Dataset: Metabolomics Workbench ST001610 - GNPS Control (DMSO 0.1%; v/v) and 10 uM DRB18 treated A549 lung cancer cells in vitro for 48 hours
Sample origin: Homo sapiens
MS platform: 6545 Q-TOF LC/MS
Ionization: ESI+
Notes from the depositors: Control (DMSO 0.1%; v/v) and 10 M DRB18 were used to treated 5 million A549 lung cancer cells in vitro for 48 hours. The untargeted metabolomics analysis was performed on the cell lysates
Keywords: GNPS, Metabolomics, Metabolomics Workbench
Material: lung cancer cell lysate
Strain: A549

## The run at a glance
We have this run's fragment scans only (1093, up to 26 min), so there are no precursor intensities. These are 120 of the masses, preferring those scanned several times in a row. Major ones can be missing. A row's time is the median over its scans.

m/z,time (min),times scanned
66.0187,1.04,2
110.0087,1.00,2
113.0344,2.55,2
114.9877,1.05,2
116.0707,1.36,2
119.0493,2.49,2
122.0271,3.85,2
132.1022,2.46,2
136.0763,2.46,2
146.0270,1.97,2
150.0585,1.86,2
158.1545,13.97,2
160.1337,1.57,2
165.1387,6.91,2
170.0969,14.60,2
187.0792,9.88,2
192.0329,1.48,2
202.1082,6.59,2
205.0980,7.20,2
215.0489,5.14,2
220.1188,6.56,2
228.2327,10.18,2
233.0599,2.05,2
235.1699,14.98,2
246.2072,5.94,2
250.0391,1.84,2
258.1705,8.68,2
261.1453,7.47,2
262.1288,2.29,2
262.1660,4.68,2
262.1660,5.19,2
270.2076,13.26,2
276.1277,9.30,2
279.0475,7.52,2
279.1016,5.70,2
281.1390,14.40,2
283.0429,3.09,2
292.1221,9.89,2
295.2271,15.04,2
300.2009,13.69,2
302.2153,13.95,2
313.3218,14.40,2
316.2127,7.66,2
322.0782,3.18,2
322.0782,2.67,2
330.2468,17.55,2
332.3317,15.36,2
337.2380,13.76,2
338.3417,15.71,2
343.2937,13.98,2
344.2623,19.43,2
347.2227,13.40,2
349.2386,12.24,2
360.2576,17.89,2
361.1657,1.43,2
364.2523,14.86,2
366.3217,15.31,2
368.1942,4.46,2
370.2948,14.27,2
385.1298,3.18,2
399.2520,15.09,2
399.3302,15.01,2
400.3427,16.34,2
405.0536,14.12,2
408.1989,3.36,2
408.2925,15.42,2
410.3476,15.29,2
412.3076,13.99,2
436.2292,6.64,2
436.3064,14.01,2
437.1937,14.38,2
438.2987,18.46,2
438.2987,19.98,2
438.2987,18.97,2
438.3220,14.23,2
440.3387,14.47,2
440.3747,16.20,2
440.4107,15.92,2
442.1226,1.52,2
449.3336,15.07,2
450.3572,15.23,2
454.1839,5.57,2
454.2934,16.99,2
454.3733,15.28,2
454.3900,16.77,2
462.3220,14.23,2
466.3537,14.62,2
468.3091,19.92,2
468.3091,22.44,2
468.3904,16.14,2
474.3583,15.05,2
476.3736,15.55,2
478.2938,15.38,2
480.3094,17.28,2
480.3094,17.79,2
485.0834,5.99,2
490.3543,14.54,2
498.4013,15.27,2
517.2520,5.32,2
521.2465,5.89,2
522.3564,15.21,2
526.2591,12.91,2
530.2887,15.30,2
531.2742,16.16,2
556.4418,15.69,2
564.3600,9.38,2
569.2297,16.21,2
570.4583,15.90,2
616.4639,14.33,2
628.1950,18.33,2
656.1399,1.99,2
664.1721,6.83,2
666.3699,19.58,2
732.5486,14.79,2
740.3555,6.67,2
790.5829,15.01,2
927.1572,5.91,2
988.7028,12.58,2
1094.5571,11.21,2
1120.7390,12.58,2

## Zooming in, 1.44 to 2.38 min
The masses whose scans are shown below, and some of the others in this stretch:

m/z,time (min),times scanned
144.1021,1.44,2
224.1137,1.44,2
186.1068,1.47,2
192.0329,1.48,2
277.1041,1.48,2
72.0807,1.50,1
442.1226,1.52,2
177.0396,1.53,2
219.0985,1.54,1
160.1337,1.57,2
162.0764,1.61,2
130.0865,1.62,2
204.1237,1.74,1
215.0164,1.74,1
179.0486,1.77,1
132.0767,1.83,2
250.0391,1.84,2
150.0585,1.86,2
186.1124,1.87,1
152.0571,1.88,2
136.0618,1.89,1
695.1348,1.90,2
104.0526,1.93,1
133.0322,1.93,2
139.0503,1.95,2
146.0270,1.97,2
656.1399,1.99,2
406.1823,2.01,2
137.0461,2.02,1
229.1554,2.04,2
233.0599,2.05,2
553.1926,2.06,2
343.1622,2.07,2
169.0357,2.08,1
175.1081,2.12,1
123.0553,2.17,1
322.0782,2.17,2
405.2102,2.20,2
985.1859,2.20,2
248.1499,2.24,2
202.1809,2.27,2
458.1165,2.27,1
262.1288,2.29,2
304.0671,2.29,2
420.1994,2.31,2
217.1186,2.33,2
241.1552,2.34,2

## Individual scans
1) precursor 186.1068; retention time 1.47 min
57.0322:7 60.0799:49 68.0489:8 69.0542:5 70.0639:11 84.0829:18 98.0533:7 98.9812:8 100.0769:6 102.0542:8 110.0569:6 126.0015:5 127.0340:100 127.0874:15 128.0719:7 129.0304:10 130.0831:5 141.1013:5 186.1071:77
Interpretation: Composition C8H16N3S+; not identified further. A better scan would help confirm this. Much of the strong signal is not assigned to this ion.

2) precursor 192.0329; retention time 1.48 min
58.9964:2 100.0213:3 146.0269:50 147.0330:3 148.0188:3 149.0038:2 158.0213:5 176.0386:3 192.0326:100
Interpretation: [M+H]+ of C6H9NO4S; best candidate, uncertain: 2-methyl-1,3-thiazolidine-2,4-dicarboxylic acid, CC1(C(=O)O)NC(C(=O)O)CS1. A better scan would help confirm this.
Structure candidates for C6H9NO4S [M+H]+, most likely first:
  0.55 2-methyl-1,3-thiazolidine-2,4-dicarboxylic acid, CC1(C(=O)O)NC(C(=O)O)CS1
  0.06 2-(carboxymethyl)-1,3-thiazolidine-4-carboxylic acid, O=C(O)CC1NC(C(=O)O)CS1
  0.05 thiomorpholine-3,5-dicarboxylic acid, O=C(O)C1CSCC(C(=O)O)N1
  0.05 thiomorpholine-2,5-dicarboxylic acid, O=C(O)C1CSC(C(=O)O)CN1
  0.03 2-methyl-1,3-thiazolidine-2,5-dicarboxylic acid, CC1(C(=O)O)NCC(C(=O)O)S1
  0.26 not listed

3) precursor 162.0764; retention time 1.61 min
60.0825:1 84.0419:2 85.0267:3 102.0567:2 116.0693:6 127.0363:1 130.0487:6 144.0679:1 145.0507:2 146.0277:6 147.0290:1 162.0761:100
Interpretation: Composition C6H12NO4+; not identified further.

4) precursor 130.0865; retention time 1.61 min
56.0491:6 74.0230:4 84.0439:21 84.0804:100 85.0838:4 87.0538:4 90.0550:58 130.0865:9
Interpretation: Peaks explained: 90.0550 C3H8NO2+, 84.0804 C5H10N+, 84.0439 C4H6NO+, 74.0230 C2H4NO2+, 56.0491 C3H6N+. [M+H]+ of C6H11NO2; best candidate, uncertain: Pipecolic acid, O=C(O)C1CCCCN1. Class: Carboxylic acids and derivatives.
Structure candidates for C6H11NO2 [M+H]+, most likely first:
  0.66 Pipecolic acid, O=C(O)C1CCCCN1
  0.34 not listed

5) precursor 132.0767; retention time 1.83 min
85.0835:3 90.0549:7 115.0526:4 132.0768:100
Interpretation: [M+H]+ of C4H9N3O2; best candidate, uncertain: Creatine, CN(CC(=O)O)C(=N)N. A better scan would help confirm this.
Structure candidates for C4H9N3O2 [M+H]+, most likely first:
  0.62 Creatine, CN(CC(=O)O)C(=N)N
  0.38 not listed

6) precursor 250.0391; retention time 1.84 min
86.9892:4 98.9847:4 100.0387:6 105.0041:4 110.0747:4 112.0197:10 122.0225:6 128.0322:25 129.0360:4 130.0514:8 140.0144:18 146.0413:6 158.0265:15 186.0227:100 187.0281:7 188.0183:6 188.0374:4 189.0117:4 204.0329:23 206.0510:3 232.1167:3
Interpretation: C8H12NO6S+; most likely C8H11NO6S as [M+H]+. No structure assigned. Class: Carboxylic acids and derivatives.
Structure candidates for C8H11NO6S [M+H]+, most likely first:
  0.37 2-(2-carboxyethyl)-1,3-thiazolidine-2,4-dicarboxylic acid, O=C(O)CCC1(C(=O)O)NC(C(=O)O)CS1
  0.63 not listed

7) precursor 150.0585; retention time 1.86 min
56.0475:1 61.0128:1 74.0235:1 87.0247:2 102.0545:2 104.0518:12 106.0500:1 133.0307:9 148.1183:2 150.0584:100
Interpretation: Composition C5H12NO2S+; not identified further. A better scan would help confirm this.

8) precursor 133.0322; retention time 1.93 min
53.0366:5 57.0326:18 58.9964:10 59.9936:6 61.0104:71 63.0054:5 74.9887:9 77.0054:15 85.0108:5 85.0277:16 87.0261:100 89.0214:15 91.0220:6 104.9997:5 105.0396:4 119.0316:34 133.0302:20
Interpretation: Best ion formula, uncertain: C5H9O2S+. The call may need more than this one scan.
Structure candidates for C5H8O2S [M+H]+, most likely first:
  0.31 3-methylsulfanyloxolan-2-one, CSC1CCOC1=O
  0.69 not listed

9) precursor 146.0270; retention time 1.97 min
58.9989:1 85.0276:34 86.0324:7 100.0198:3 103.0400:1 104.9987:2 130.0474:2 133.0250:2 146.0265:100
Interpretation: Composition C5H8NO2S+; not identified further. A better scan would help confirm this.

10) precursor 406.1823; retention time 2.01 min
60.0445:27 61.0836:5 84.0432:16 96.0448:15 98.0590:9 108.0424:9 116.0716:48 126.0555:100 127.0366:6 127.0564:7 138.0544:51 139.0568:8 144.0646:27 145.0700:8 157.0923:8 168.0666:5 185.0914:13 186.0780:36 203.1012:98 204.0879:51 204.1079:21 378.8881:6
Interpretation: Mass differences fit C8H13NO5 to 203.1012. Fragments with one fitting formula: 144.0646 C6H10NO3+, 126.0555 C6H8NO2+, 96.0448 C5H6NO+, 60.0445 C2H6NO+.

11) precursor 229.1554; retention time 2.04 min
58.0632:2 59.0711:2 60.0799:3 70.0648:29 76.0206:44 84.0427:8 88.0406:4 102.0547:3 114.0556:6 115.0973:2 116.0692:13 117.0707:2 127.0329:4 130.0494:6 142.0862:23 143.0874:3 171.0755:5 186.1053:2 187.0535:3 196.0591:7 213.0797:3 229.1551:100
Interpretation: Composition C11H21N2O3+; not identified further. May be an in-source fragment.

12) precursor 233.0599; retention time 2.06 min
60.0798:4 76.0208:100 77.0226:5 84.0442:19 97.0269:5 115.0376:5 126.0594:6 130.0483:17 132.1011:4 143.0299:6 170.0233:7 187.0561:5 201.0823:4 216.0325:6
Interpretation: Best ion formula, uncertain: C8H13N2O4S+. The call may need more than this one scan.

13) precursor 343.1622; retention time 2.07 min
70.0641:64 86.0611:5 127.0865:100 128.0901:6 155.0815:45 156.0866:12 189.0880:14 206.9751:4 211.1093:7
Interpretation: Fragments with one fitting formula: 155.0815 C7H11N2O2+, 127.0865 C6H11N2O+.

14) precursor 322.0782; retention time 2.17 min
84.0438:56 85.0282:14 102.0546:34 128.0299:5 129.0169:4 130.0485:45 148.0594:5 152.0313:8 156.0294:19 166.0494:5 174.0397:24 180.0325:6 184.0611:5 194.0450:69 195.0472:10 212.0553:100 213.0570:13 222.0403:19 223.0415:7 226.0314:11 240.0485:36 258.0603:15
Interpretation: C11H16NO10+; most likely C11H15NO10 as [M+H]+. No structure assigned.

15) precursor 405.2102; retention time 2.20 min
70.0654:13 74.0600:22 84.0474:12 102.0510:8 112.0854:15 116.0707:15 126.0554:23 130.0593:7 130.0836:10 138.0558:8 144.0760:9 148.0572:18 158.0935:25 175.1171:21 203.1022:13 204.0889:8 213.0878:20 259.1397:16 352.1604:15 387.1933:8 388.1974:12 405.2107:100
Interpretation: Fragments with one fitting formula: 144.0760 C5H10N3O2+, 126.0554 C6H8NO2+, 116.0707 C5H10NO2+, 74.0600 C3H8NO+, 70.0654 C4H8N+.

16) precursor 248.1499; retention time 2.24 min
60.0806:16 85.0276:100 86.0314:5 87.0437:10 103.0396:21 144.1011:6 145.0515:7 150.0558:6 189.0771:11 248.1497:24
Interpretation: [M+H]+ of CAR 4:0;O, C11H21NO5; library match, given at the level the spectrum supports.

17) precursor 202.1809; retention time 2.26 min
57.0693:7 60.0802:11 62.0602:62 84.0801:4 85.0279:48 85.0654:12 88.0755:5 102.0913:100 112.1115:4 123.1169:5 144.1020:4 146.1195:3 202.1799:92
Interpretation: Assigned product ions: 102.0913 C5H12NO+, 62.0602 C2H8NO+. C11H23NO2, [M+H]+: 4-Hydroxy-1-(2-hydroxyethyl)-2,2,6,6-tetramethylpiperidine or an isomer (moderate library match). CC1(C)CC(O)CC(C)(C)N1CCO

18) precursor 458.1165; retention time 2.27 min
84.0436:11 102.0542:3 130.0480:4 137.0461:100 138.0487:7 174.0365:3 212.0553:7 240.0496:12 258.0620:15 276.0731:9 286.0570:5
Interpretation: Assigned ions: 276.0731 C11H10N5O4+, 258.0620 C11H8N5O3+, 240.0496 C10H10NO6+, 212.0553 C9H10NO5+, 137.0461 C5H5N4O+, 84.0436 C4H6NO+. C16H20N5O11+; most likely C16H19N5O11 as [M+H]+. No structure assigned.

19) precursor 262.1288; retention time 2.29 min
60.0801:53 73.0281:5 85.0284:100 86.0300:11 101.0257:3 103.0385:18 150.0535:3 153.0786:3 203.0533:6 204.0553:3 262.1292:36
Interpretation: [M+H]+ of CAR 4:1;O2, C11H19NO6; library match, given at the level the spectrum supports.

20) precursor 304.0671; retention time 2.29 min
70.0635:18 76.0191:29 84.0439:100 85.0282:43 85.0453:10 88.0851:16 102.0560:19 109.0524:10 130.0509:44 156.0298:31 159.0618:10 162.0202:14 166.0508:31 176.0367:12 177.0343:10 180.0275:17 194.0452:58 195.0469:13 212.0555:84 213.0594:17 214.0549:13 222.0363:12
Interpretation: C11H14NO9+; most likely C11H13NO9 as [M+H]+. No structure assigned.

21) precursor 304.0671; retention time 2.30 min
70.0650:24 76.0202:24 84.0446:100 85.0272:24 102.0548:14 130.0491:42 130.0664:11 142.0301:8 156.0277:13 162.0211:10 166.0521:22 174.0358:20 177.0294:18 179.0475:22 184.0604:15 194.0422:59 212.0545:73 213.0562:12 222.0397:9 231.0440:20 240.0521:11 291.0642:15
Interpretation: Composition C11H14NO9+; not identified further. Class: Carboxylic acids and derivatives. A better scan would help confirm this.
Structure candidates, most likely first:
  0.16 O=C(O)CCC(C(=O)O)N1C(=O)CC(O)(CC(=O)O)C1=O as [M+H]+
  0.06 O=C(O)CCC(NC(=O)CC(O)(CC(=O)O)C(=O)O)C(=O)O as [M+H-H2O]+
  0.78 not listed

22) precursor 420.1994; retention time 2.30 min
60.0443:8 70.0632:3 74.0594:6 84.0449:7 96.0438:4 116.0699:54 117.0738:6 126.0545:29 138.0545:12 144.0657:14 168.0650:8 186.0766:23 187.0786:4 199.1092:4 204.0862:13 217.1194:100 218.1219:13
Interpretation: C17H30N3O9+; most likely C17H29N3O9 as [M+H]+. No structure assigned.
Structure candidates for C17H29N3O9 [M+H]+, most likely first:
  0.20 CC(=O)NC1C(OC(C)C(N)C(=O)N2CCCC2C(=O)O)OC(CO)C(O)C1O (in silico)
  0.80 not listed

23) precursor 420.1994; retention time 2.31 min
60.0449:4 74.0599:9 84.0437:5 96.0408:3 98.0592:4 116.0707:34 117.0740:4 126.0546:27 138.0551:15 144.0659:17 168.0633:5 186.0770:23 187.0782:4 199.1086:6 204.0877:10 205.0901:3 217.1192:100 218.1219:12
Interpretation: C17H30N3O9+; most likely C17H29N3O9 as [M+H]+. No structure assigned.
Structure candidates for C17H29N3O9 [M+H]+, most likely first:
  0.20 CC(=O)NC1C(OC(C)C(N)C(=O)N2CCCC2C(=O)O)OC(CO)C(O)C1O (in silico)
  0.80 not listed

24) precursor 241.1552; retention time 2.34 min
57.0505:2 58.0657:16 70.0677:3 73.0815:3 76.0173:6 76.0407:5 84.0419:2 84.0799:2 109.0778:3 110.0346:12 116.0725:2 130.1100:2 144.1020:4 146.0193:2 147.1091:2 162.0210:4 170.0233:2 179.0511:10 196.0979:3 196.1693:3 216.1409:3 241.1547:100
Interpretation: Best ion formula, uncertain: C12H21N2O3+.

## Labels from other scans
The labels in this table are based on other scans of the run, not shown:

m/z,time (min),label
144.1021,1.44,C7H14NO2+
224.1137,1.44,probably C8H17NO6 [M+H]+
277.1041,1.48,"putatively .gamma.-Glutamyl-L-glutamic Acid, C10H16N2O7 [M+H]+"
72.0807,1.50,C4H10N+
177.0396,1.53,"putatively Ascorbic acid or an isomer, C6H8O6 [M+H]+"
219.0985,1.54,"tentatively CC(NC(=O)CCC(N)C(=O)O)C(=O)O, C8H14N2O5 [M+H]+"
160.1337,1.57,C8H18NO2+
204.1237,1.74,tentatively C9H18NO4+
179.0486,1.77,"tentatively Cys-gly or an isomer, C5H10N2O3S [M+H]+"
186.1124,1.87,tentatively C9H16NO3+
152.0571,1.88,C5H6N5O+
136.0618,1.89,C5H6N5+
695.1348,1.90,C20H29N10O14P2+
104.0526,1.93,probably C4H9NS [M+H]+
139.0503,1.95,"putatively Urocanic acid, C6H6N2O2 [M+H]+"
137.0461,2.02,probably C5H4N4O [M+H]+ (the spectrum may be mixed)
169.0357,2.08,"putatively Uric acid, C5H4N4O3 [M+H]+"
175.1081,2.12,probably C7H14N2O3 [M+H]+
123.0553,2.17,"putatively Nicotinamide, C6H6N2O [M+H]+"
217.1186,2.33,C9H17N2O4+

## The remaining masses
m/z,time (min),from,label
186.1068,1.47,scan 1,probably C8H16N3S+ (the spectrum may be mixed)
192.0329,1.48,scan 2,"tentatively 2-methyl-1,3-thiazolidine-2,4-dicarboxylic acid, C6H9NO4S [M+H]+"
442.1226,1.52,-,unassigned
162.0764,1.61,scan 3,probably C6H12NO4+
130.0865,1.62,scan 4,"tentatively Pipecolic acid, C6H11NO2 [M+H]+"
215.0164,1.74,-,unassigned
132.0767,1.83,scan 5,"tentatively Creatine, C4H9N3O2 [M+H]+"
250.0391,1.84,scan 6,probably C8H11NO6S [M+H]+
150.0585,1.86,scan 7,probably C5H12NO2S+
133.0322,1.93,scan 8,tentatively C5H9O2S+
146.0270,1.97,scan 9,probably C5H8NO2S+
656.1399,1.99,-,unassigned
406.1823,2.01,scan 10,unassigned
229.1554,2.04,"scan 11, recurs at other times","probably C11H21N2O3+ (perhaps background, or a peak's tail)"
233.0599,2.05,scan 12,tentatively C8H13N2O4S+
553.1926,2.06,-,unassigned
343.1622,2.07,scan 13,unassigned
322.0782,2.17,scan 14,probably C11H15NO10 [M+H]+
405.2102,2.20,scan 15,unassigned
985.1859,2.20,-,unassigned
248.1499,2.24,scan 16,"putatively CAR 4:0;O, C11H21NO5 [M+H]+"
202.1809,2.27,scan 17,"tentatively 4-Hydroxy-1-(2-hydroxyethyl)-2,2,6,6-tetramethylpiperidine or an isomer, C11H23NO2 [M+H]+, usually a lab contaminant"
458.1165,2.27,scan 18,probably C16H19N5O11 [M+H]+
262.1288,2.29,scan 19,"putatively CAR 4:1;O2, C11H19NO6 [M+H]+"
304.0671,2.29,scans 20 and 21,probably C11H13NO9 [M+H]+
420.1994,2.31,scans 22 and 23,probably C17H29N3O9 [M+H]+
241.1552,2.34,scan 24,tentatively C12H21N2O3+